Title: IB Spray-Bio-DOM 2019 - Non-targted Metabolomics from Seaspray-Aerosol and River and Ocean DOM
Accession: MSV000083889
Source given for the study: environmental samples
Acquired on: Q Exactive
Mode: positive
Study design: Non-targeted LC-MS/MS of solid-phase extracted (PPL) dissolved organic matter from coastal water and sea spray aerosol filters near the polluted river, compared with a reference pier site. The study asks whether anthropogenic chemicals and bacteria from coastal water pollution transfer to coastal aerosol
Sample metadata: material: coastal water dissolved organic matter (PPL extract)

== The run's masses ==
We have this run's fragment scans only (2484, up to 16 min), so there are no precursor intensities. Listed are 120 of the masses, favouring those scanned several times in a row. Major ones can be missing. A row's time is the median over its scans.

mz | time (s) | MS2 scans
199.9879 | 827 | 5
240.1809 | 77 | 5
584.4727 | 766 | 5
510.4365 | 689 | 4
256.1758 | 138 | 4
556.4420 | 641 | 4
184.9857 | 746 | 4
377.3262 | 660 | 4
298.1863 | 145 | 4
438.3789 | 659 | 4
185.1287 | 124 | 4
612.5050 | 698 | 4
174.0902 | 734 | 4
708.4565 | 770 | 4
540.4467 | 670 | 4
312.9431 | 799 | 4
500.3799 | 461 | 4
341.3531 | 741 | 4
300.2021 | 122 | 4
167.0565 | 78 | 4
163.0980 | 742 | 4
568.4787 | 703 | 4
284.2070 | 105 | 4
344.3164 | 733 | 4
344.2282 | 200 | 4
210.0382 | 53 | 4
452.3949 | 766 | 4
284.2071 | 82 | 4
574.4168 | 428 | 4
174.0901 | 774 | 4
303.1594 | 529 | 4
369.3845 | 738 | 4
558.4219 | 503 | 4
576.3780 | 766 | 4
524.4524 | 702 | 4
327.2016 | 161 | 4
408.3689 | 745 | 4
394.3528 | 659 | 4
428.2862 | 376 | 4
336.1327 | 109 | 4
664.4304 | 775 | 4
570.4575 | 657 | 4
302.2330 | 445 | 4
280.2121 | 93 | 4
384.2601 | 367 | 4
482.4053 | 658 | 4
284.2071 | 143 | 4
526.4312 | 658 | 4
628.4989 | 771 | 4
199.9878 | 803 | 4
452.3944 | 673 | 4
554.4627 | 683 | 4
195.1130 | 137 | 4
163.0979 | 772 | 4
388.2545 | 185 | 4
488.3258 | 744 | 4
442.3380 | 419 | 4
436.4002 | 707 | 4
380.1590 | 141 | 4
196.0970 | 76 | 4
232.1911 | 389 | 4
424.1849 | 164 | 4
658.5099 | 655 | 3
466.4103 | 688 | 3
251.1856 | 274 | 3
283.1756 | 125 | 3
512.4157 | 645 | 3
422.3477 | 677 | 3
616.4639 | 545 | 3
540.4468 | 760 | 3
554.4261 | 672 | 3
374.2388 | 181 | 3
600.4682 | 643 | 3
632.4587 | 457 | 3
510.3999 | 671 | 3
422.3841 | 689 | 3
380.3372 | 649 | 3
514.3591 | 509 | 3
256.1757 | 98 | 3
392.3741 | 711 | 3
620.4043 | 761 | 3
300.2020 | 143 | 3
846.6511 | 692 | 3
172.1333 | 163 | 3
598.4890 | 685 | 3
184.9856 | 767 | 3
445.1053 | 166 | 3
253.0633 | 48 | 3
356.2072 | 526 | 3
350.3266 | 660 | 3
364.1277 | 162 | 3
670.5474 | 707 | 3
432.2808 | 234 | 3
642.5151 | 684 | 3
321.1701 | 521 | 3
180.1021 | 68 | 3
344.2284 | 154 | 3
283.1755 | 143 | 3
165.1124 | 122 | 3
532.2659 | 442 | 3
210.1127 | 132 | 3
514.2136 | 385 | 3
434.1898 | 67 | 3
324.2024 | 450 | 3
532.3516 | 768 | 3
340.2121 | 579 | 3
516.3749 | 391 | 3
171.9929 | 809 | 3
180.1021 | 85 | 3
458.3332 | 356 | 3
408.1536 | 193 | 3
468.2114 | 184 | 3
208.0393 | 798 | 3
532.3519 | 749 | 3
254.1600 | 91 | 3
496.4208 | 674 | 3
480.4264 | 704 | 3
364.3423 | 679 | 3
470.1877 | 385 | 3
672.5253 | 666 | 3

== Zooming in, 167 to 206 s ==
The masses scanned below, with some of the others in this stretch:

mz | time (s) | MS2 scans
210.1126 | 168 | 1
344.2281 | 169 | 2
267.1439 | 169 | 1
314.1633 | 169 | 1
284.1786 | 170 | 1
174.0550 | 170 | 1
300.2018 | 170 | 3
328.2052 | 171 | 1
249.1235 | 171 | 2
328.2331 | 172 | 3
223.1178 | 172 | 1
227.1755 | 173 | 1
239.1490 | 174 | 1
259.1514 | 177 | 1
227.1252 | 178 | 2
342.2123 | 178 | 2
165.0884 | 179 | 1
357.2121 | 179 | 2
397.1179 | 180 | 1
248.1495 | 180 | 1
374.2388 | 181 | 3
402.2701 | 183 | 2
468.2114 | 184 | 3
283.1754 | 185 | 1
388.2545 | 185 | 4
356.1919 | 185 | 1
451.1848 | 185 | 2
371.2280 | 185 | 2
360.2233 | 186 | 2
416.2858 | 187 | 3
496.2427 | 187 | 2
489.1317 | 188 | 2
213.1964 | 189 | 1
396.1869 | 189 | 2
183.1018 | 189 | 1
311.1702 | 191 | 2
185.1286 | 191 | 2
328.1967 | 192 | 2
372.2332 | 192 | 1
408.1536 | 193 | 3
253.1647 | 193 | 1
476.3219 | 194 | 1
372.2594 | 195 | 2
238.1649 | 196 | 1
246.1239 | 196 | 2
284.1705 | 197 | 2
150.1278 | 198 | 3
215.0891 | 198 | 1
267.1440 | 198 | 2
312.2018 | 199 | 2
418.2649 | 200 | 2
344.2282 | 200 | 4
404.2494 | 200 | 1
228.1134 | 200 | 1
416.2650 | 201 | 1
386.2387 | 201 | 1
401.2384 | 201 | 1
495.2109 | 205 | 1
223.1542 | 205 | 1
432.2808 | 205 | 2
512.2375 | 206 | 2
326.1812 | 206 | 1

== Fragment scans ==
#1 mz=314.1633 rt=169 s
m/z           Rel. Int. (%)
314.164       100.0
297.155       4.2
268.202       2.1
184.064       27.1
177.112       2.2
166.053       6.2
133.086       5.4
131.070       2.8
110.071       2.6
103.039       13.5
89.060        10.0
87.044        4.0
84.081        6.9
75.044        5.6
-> Best ion formula, uncertain: C12H28NO6S+. Confidence 0.82.
Assigned peaks: m/z 314.164 C12H28NO6S+ (precursor); m/z 184.064 C5H14NO4S+; m/z 177.112 C8H17O4+; m/z 166.053 C5H12NO3S+; m/z 131.070 C6H11O3+; m/z 103.039 C4H7O3+; m/z 89.060 C4H9O2+; m/z 87.044 C4H7O2+; m/z 84.081 C5H10N+; m/z 75.044 C3H7O2+

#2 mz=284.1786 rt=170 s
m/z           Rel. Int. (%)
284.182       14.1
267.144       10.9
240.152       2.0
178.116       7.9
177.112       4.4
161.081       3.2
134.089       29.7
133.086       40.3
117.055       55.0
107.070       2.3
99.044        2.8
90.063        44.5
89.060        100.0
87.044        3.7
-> Tentatively Hexaethylene glycol, OCCOCCOCCOCCOCCOCCO (C12H26O7, [M+H]+). What was isolated is the M+1 isotope of that ion. Confidence 0.51.

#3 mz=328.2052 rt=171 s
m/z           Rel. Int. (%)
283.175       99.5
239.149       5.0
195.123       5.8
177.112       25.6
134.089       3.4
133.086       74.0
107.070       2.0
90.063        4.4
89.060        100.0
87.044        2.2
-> C14H30O8, seen as [M+H]+; assigned to heptaethylene glycol, OCCOCCOCCOCCOCCOCCOCCO. What was isolated is the M+1 isotope of that ion. Confidence 0.92.

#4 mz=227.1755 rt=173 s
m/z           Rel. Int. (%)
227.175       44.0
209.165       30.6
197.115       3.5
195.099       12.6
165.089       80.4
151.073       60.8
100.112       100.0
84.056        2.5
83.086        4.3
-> Best ion formula, uncertain: C12H23N2O2+. A better scan would help confirm this.

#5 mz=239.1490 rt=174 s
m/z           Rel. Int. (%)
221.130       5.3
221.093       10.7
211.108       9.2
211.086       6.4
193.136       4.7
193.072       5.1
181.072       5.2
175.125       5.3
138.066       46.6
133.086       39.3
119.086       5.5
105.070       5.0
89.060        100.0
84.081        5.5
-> [M+H]+ of C10H22O6; a weak lead is pentaethylene glycol, OCCOCCOCCOCCOCCO or something close to it. Confidence 0.57.
Assigned peaks: m/z 119.086 C9H11+; m/z 105.070 C8H9+; m/z 89.060 C4H9O2+
Structure candidates for C10H22O6 [M+H]+, most likely first: pentaethylene glycol, OCCOCCOCCOCCOCCO 43%; not listed 57%

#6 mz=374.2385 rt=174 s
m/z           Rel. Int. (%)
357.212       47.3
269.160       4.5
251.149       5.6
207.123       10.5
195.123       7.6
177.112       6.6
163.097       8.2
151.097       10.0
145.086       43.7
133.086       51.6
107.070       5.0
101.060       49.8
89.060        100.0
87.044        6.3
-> [M+NH4]+ of C15H32O9; a weak lead is 1,3-bis[2-[2-(2-hydroxyethoxy)ethoxy]ethoxy]propan-2-ol, OCCOCCOCCOCC(O)COCCOCCOCCO or something close to it. Confidence 0.50.
Assigned peaks: m/z 357.212 C15H33O9+ loss of NH3; m/z 269.160 C11H25O7+; m/z 195.123 C8H19O5+; m/z 177.112 C8H17O4+; m/z 163.097 C7H15O4+; m/z 151.097 C6H15O4+; m/z 145.086 C7H13O3+; m/z 107.070 C4H11O3+; m/z 101.060 C5H9O2+; m/z 89.060 C4H9O2+; m/z 87.044 C4H7O2+
Structure candidates for C15H32O9 [M+NH4]+, most likely first: 1,3-bis[2-[2-(2-hydroxyethoxy)ethoxy]ethoxy]propan-2-ol, OCCOCCOCCOCC(O)COCCOCCOCCO 32%; OCCOCCOCC(COCCOCCO)OCCOCCO 7%; OCCOCCOCCOCCOCCOCCOCC(O)CO 4%; not listed 57%

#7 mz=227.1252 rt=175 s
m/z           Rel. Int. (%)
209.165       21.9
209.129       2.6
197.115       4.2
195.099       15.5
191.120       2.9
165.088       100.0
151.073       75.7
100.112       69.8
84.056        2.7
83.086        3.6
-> Neutral losses: CH4O to 195.099.

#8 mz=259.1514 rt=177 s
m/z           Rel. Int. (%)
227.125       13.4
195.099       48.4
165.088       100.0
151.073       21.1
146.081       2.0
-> Likely formula C9H18N6O3 ([M+H]+, ion C9H19N6O3+). Confidence 0.97. Class: Triazines.
Assigned peaks: m/z 227.125 C8H15N6O2+ loss of CH4O; m/z 195.099 C7H11N6O+; m/z 165.088 C6H9N6+
Structure candidates for C9H18N6O3 [M+H]+, most likely first: COCNc1nc(NCOC)nc(NCOC)n1 45%; COCNc1nc(N)nc(N(COC)COC)n1 24%; not listed 31%

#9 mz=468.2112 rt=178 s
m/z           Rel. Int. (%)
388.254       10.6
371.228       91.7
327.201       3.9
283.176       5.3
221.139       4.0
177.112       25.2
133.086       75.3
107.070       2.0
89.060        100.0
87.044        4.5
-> Tentatively O=S(=O)(O)OCCOCCOCCOCCOCCOCCOCCOCCO (C16H34O12S, [M+NH4]+). Confidence 0.66.
Assigned peaks: m/z 371.228 C16H35O9+ loss of H3NO3S; m/z 283.176 C12H27O7+; m/z 221.139 C10H21O5+; m/z 177.112 C8H17O4+; m/z 89.060 C4H9O2+; m/z 87.044 C4H7O2+
Structure candidates for C16H34O12S [M+NH4]+, most likely first: O=S(=O)(O)OCCOCCOCCOCCOCCOCCOCCOCCO 66%; not listed 34%

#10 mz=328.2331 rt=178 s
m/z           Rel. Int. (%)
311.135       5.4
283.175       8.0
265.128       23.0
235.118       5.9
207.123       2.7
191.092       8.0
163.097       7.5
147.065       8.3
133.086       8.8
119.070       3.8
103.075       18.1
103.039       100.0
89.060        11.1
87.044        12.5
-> Likely formula C14H30O7 ([M+NH4]+, ion C14H34NO7+). Confidence 0.84.
Assigned peaks: m/z 283.175 C12H27O7+ loss of C2H7N; m/z 163.097 C7H15O4+; m/z 147.065 C6H11O4+; m/z 103.075 C5H11O2+; m/z 103.039 C4H7O3+; m/z 89.060 C4H9O2+; m/z 87.044 C4H7O2+

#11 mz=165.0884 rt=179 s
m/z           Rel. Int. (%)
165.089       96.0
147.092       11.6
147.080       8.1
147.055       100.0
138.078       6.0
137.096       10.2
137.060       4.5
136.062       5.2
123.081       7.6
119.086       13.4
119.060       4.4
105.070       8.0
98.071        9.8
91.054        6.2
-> By mass alone: 138.078 C5H8N5+, 136.062 C5H6N5+, 123.081 C8H11O+, 98.071 C4H8N3+, 91.054 C7H7+.

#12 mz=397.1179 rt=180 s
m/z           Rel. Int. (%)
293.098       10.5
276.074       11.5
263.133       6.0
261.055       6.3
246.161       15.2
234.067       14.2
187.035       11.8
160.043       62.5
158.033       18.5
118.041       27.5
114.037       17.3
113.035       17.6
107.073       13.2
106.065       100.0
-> Ranked ion formulas (unconfirmed): C16H21N4O6S+, score 0.61. The first would be C16H20N4O6S as [M+H]+. If C16H21N4O6S+: fragment formulas: 263.133 C13H19N4S+, 261.055 C9H13N2O5S+, 246.161 C14H20N3O+, 187.035 C6H7N2O5+, 160.043 C6H10NO2S+, 114.037 C5H8NS+, 113.035 C4H5N2O2+, 106.065 C7H8N+.

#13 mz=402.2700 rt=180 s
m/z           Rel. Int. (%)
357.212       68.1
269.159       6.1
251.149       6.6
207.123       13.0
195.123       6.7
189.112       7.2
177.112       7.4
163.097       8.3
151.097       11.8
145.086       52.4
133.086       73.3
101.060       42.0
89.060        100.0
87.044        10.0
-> Likely formula C17H36O9 ([M+NH4]+, ion C17H40NO9+). Confidence 0.89.
Assigned peaks: m/z 357.212 C15H33O9+ loss of C2H7N; m/z 269.159 C11H25O7+; m/z 207.123 C9H19O5+; m/z 195.123 C8H19O5+; m/z 189.112 C9H17O4+; m/z 177.112 C8H17O4+; m/z 163.097 C7H15O4+; m/z 151.097 C6H15O4+; m/z 145.086 C7H13O3+; m/z 101.060 C5H9O2+; m/z 89.060 C4H9O2+; m/z 87.044 C4H7O2+

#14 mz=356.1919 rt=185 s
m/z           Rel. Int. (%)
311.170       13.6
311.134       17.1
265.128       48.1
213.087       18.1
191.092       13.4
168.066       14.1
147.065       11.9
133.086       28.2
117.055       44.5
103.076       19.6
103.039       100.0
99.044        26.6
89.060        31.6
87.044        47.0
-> Best ion formula, uncertain: C14H30NO9+. Confidence 0.56.
Assigned peaks: m/z 311.170 C13H27O8+ loss of CH3NO; m/z 311.134 C12H23O9+ loss of C2H7N; m/z 265.128 C11H21O7+ loss of C3H9NO2; m/z 191.092 C8H15O5+; m/z 168.066 C8H10NO3+; m/z 147.065 C6H11O4+; m/z 117.055 C5H9O3+; m/z 103.076 C5H11O2+; m/z 103.039 C4H7O3+; m/z 99.044 C5H7O2+; m/z 89.060 C4H9O2+; m/z 87.044 C4H7O2+

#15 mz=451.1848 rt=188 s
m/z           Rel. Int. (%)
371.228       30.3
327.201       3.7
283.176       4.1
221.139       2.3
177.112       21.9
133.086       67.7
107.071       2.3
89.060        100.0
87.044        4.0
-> Comes out with scan 9, and the two masses fit one molecule, C16H34O12S, as [M+NH4]+ there and [M+H]+ here. Tentatively O=S(=O)(O)OCCOCCOCCOCCOCCOCCOCCOCCO (C16H34O12S, [M+H]+). Confidence 0.52.
Assigned peaks: m/z 371.228 C16H35O9+ loss of SO3; m/z 283.176 C12H27O7+; m/z 177.112 C8H17O4+; m/z 89.060 C4H9O2+
Structure candidates for C16H34O12S [M+H]+, most likely first: O=S(=O)(O)OCCOCCOCCOCCOCCOCCOCCOCCO 52%; not listed 48%

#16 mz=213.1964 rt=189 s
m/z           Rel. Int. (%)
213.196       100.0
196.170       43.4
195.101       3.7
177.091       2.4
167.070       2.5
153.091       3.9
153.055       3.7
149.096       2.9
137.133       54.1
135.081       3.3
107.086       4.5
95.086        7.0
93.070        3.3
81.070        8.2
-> Best ion formula, uncertain: C12H25N2O+. Confidence 0.82.
Assigned peaks: m/z 213.196 C12H25N2O+ (precursor); m/z 196.170 C12H22NO+ loss of NH3; m/z 137.133 C10H17+ loss of C2H8N2O; m/z 107.086 C8H11+; m/z 95.086 C7H11+; m/z 93.070 C7H9+; m/z 81.070 C6H9+

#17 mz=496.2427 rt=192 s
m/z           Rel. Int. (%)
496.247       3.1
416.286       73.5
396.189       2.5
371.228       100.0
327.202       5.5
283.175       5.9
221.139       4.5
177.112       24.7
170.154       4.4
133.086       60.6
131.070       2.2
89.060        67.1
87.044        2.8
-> Neutral losses: SO3 to 416.286. By mass alone: 89.060 C4H9O2+. Often a marker: 89.060 (polyethylene glycol unit); isomers are possible.

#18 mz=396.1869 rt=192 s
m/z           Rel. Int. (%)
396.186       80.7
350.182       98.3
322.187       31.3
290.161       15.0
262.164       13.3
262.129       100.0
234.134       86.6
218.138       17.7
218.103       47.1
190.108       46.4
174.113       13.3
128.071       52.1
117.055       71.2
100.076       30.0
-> Composition C16H30NO10+; not identified further. Confidence 0.99.
Assigned peaks: m/z 396.186 C16H30NO10+ (precursor); m/z 350.182 C15H28NO8+ loss of CH2O2; m/z 322.187 C14H28NO7+ loss of C2H2O3; m/z 290.161 C13H24NO6+; m/z 262.164 C12H24NO5+; m/z 262.129 C11H20NO6+; m/z 234.134 C10H20NO5+; m/z 218.138 C10H20NO4+; m/z 218.103 C9H16NO5+; m/z 190.108 C8H16NO4+; m/z 174.113 C8H16NO3+; m/z 128.071 C6H10NO2+; m/z 117.055 C5H9O3+; m/z 100.076 C5H10NO+

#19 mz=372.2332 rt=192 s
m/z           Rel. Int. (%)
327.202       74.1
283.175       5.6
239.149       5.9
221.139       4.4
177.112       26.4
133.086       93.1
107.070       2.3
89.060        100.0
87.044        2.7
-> By mass alone: 89.060 C4H9O2+. Often a marker: 89.060 (polyethylene glycol unit); isomers are possible.

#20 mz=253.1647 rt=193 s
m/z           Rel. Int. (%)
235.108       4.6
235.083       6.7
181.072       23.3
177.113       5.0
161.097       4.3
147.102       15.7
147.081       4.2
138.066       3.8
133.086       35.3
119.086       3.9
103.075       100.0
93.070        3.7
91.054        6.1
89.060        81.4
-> Ranked ion formulas (unconfirmed): C11H25O6+, score 0.64. The first would be C11H24O6 as [M+H]+. If C11H25O6+: fragment formulas: 177.113 C8H17O4+, 147.102 C7H15O3+, 103.075 C5H11O2+, 91.054 C7H7+, 89.060 C4H9O2+. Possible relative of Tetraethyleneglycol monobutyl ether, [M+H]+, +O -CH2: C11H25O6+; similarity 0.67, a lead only.

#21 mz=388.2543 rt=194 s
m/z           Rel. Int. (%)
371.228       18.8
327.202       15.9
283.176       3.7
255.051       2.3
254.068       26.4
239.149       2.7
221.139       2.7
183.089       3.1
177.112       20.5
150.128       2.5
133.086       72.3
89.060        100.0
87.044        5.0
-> [M+NH4]+ of C16H34O9, probably Octaethylene glycol, OCCOCCOCCOCCOCCOCCOCCOCCO. Confidence 0.74.
Assigned peaks: m/z 371.228 C16H35O9+ loss of NH3; m/z 327.202 C14H31O8+ (piece *OCCOCCOCCOCCOCCOCCOCCO); m/z 177.112 C8H17O4+ (piece *CCOCCOCCOCCO); m/z 89.060 C4H9O2+ (piece *CCOCCO); m/z 87.044 C4H7O2+
Structure candidates for C16H34O9 [M+NH4]+, most likely first: Octaethylene glycol, OCCOCCOCCOCCOCCOCCOCCOCCO 74%; not listed 26%

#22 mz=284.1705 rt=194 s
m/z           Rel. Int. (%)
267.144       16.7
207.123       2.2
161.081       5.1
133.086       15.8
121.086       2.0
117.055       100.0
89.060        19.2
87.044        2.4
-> Tentatively COC(=O)COCCOCCOCCOCCO (C11H22O7, [M+NH4]+). Confidence 0.69.
Assigned peaks: m/z 267.144 C11H23O7+ loss of NH3; m/z 117.055 C5H9O3+; m/z 89.060 C4H9O2+
Structure candidates for C11H22O7 [M+NH4]+, most likely first: COC(=O)COCCOCCOCCOCCO 69%; not listed 31%

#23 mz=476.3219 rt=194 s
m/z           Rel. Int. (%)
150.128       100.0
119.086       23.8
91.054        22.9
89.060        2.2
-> Precursor ion composition C24H46NO8+; no structure assigned.
Assigned peaks: m/z 150.128 C10H16N+; m/z 119.086 C9H11+; m/z 91.054 C7H7+

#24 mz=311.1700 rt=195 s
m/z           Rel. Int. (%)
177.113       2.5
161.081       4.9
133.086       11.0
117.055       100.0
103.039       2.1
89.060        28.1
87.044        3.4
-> Tentatively COC(=O)COCCOCCOCCOCCOCCO (C13H26O8, [M+H]+). Confidence 0.64.
Assigned peaks: m/z 161.081 C7H13O4+; m/z 117.055 C5H9O3+; m/z 89.060 C4H9O2+
Structure candidates for C13H26O8 [M+H]+, most likely first: COC(=O)COCCOCCOCCOCCOCCO 64%; not listed 36%

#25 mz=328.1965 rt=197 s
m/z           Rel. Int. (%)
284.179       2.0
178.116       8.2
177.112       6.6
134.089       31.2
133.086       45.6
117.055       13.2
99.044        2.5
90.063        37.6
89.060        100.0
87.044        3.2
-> Comes out with scan 24, and the two masses fit one molecule, C13H26O8, as [M+H]+ there and [M+NH4]+ here. So this ion is probably C13H30NO8+.
Assigned peaks: m/z 177.112 C8H17O4+; m/z 117.055 C5H9O3+; m/z 89.060 C4H9O2+

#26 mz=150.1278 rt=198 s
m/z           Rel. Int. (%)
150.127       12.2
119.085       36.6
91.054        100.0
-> Composition C10H16N+; not identified further. Confidence 1.00.
Assigned peaks: m/z 150.127 C10H16N+ (precursor); m/z 119.085 C9H11+ loss of CH5N; m/z 91.054 C7H7+ loss of C3H9N

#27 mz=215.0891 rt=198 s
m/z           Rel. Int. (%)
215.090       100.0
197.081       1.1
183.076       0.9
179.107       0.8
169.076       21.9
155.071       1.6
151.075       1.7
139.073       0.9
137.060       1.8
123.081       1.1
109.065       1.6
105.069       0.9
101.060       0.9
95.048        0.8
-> Composition C8H16NaO5+; not identified further. This ion alone may not settle the call.

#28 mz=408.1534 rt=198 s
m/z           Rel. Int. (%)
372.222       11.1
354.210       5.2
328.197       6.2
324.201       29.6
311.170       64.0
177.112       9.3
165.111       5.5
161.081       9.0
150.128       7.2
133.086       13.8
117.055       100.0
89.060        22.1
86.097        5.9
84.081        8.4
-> Likely formula C13H26O11S ([M+NH4]+, ion C13H30NO11S+). Confidence 0.84.
Assigned peaks: m/z 328.197 C13H30NO8+ loss of SO3; m/z 311.170 C13H27O8+ loss of H3NO3S; m/z 177.112 C8H17O4+; m/z 161.081 C7H13O4+; m/z 150.128 C10H16N+; m/z 117.055 C5H9O3+; m/z 89.060 C4H9O2+
Structure candidates for C13H26O11S [M+NH4]+, most likely first: COC(=O)COCCOCCOCCOCCOCCOS(=O)(=O)O (in silico) 19%; not listed 81%

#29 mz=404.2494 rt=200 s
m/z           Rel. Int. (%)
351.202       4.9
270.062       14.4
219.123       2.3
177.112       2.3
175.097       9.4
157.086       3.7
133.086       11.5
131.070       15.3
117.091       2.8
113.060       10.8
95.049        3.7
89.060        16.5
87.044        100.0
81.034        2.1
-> Best ion formula, uncertain: C16H38NO10+. This ion alone may not settle the call. Confidence 0.75.
Assigned peaks: m/z 351.202 C16H31O8+ loss of 2 H2O + NH3; m/z 175.097 C8H15O4+; m/z 131.070 C6H11O3+; m/z 113.060 C6H9O2+; m/z 89.060 C4H9O2+; m/z 87.044 C4H7O2+

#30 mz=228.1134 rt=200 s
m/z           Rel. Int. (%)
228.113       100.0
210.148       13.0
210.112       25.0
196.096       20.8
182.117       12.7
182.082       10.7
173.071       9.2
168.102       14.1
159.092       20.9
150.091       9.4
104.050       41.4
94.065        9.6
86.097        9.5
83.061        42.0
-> Best ion formula, uncertain: C13H14N3O+. Confidence 0.89. Class: Azoles.
Assigned peaks: m/z 228.113 C13H14N3O+ (precursor); m/z 173.071 C10H9N2O+ loss of C3H5N; m/z 159.092 C10H11N2+ loss of C3H3NO; m/z 150.091 C9H12NO+ loss of C4H2N2; m/z 104.050 C7H6N+; m/z 94.065 C6H8N+; m/z 83.061 C4H7N2+

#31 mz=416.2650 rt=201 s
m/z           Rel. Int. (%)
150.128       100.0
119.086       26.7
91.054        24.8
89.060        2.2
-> Ranked ion formulas (unconfirmed): C21H38NO7+, score 0.88. If C21H38NO7+: peaks explained: 150.128 C10H16N+, 119.086 C9H11+, 91.054 C7H7+.

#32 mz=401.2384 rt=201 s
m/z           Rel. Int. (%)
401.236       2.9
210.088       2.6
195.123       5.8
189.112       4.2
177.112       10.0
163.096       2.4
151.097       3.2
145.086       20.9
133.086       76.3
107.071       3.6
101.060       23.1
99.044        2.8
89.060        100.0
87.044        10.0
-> Composition C17H37O10+; not identified further. Confidence 1.00.
Assigned peaks: m/z 401.236 C17H37O10+ (precursor); m/z 195.123 C8H19O5+; m/z 189.112 C9H17O4+; m/z 177.112 C8H17O4+; m/z 145.086 C7H13O3+; m/z 101.060 C5H9O2+; m/z 89.060 C4H9O2+; m/z 87.044 C4H7O2+

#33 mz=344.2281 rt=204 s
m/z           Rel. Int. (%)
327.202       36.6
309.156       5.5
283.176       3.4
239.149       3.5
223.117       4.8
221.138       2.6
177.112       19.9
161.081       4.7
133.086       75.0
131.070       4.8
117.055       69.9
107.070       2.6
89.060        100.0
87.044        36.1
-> Tentatively heptaethylene glycol, OCCOCCOCCOCCOCCOCCOCCO (C14H30O8, [M+NH4]+). Confidence 0.54.
Assigned peaks: m/z 327.202 C14H31O8+ loss of NH3; m/z 177.112 C8H17O4+; m/z 161.081 C7H13O4+; m/z 131.070 C6H11O3+; m/z 117.055 C5H9O3+; m/z 89.060 C4H9O2+; m/z 87.044 C4H7O2+
Structure candidates for C14H30O8 [M+NH4]+, most likely first: heptaethylene glycol, OCCOCCOCCOCCOCCOCCOCCO 54%; not listed 46%

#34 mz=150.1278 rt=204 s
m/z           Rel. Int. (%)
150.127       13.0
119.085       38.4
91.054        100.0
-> Composition C10H16N+; not identified further. Confidence 1.00.
Assigned peaks: m/z 150.127 C10H16N+ (precursor); m/z 119.085 C9H11+ loss of CH5N; m/z 91.054 C7H7+ loss of C3H9N

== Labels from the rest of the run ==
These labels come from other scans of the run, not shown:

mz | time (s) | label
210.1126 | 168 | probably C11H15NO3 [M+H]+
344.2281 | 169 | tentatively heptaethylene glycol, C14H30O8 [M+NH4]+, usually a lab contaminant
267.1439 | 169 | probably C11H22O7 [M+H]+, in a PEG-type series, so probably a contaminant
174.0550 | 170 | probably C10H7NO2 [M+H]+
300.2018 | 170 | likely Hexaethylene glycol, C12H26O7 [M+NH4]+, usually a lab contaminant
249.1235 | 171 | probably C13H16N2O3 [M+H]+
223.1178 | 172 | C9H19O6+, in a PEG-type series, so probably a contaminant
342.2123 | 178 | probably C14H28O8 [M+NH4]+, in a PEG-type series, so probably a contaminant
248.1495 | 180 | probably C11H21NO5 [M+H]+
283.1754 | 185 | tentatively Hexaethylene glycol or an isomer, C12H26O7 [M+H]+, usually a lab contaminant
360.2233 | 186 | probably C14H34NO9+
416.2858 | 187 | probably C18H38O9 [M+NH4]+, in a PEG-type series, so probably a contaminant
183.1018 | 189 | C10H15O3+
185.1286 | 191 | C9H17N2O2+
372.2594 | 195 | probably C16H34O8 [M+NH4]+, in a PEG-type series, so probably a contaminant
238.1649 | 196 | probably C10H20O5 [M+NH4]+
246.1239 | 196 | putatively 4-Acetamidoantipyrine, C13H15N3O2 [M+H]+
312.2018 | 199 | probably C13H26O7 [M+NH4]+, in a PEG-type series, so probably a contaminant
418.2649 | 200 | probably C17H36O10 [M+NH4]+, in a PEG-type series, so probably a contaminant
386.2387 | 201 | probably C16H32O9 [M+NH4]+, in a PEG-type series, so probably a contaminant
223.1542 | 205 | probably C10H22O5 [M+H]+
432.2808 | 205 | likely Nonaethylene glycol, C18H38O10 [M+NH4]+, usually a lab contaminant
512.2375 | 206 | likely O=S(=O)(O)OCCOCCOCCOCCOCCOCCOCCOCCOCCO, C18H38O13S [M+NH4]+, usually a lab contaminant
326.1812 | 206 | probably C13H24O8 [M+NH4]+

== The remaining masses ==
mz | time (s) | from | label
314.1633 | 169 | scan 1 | tentatively C12H28NO6S+
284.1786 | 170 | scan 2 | perhaps an isotope peak of C12H27O7+
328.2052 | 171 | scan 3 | perhaps an isotope peak of C14H31O8+
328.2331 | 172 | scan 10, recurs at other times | probably C14H30O7 [M+NH4]+ (perhaps background, or a peak's tail)
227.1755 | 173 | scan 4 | tentatively C12H23N2O2+
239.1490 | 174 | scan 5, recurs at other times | tentatively pentaethylene glycol or an isomer, C10H22O6 [M+H]+, usually a lab contaminant (perhaps background, or a peak's tail)
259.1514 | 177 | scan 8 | probably C9H18N6O3 [M+H]+
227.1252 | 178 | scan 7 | unlabelled
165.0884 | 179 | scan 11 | unlabelled
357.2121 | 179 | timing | probably [M+H]+ of the molecule that gives 374.2388 (C15H32O9), usually a lab contaminant
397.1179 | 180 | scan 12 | unlabelled
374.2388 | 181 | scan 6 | tentatively 1,3-bis[2-[2-(2-hydroxyethoxy)ethoxy]ethoxy]propan-2-ol or an isomer, C15H32O9 [M+NH4]+, usually a lab contaminant
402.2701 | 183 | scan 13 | probably C17H36O9 [M+NH4]+
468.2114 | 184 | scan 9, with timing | probably [M+NH4]+ of the molecule that gives 451.1848 (tentatively O=S(=O)(O)OCCOCCOCCOCCOCCOCCOCCOCCO), usually a lab contaminant
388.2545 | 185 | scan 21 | likely Octaethylene glycol, C16H34O9 [M+NH4]+, usually a lab contaminant
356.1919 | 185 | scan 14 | tentatively C14H30NO9+
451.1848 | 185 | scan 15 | tentatively O=S(=O)(O)OCCOCCOCCOCCOCCOCCOCCOCCO, C16H34O12S [M+H]+, usually a lab contaminant
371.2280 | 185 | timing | probably [M+H]+ of the molecule that gives 388.2545 (likely Octaethylene glycol), usually a lab contaminant
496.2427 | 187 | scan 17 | unlabelled
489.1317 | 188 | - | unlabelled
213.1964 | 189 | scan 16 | tentatively C12H25N2O+
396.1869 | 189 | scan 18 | C16H30NO10+
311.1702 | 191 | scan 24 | tentatively COC(=O)COCCOCCOCCOCCOCCO, C13H26O8 [M+H]+, usually a lab contaminant
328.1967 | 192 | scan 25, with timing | probably [M+NH4]+ of the molecule that gives 311.1702 (tentatively COC(=O)COCCOCCOCCOCCOCCO), usually a lab contaminant
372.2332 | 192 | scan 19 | unlabelled
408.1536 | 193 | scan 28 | probably C13H26O11S [M+NH4]+, in a PEG-type series, so probably a contaminant
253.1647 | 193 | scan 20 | unlabelled
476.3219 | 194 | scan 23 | C24H46NO8+
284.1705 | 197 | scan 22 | tentatively COC(=O)COCCOCCOCCOCCO, C11H22O7 [M+NH4]+, usually a lab contaminant
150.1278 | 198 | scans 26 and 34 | C10H16N+
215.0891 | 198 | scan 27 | probably C8H16NaO5+
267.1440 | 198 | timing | probably [M+H]+ of the molecule that gives 284.1705 (tentatively COC(=O)COCCOCCOCCOCCO), usually a lab contaminant
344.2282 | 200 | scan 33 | tentatively heptaethylene glycol, C14H30O8 [M+NH4]+, usually a lab contaminant
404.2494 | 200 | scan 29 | tentatively C16H38NO10+
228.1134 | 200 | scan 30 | tentatively C13H14N3O+
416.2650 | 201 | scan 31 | unlabelled
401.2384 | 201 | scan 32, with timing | probably [M+H]+ of the molecule that gives 418.2649 (C17H36O10), in a PEG-type series, so probably a contaminant
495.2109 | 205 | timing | probably [M+H]+ of the molecule that gives 512.2375 (likely O=S(=O)(O)OCCOCCOCCOCCOCCOCCOCCOCCOCCO), usually a lab contaminant

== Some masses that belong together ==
- At 181 s, 2 masses probably come from one molecule, tentatively 1,3-bis[2-[2-(2-hydroxyethoxy)ethoxy]ethoxy]propan-2-ol or an isomer (C15H32O9), usually a lab contaminant: 374.2388 [M+NH4]+ and 357.2121 [M+H]+.
- At 185 s, 2 masses probably come from one molecule, likely Octaethylene glycol (C16H34O9), usually a lab contaminant: 388.2545 [M+NH4]+ and 371.2280 [M+H]+.
- At 185 s, 2 masses probably come from one molecule, tentatively O=S(=O)(O)OCCOCCOCCOCCOCCOCCOCCOCCO (C16H34O12S), usually a lab contaminant: 451.1848 [M+H]+ and 468.2114 [M+NH4]+.
- At 191 s, 2 masses probably come from one molecule, tentatively COC(=O)COCCOCCOCCOCCOCCO (C13H26O8), usually a lab contaminant: 311.1702 [M+H]+ and 328.1967 [M+NH4]+.
- At 197 s, 2 masses probably come from one molecule, tentatively COC(=O)COCCOCCOCCOCCO (C11H22O7), usually a lab contaminant: 284.1705 [M+NH4]+ and 267.1440 [M+H]+.
- At 200 s, 2 masses probably come from one molecule, C17H36O10, in a PEG-type series, so probably a contaminant: 418.2649 [M+NH4]+ and 401.2384 [M+H]+.
- At 206 s, 2 masses probably come from one molecule, likely O=S(=O)(O)OCCOCCOCCOCCOCCOCCOCCOCCOCCO (C18H38O13S), usually a lab contaminant: 512.2375 [M+NH4]+ and 495.2109 [M+H]+.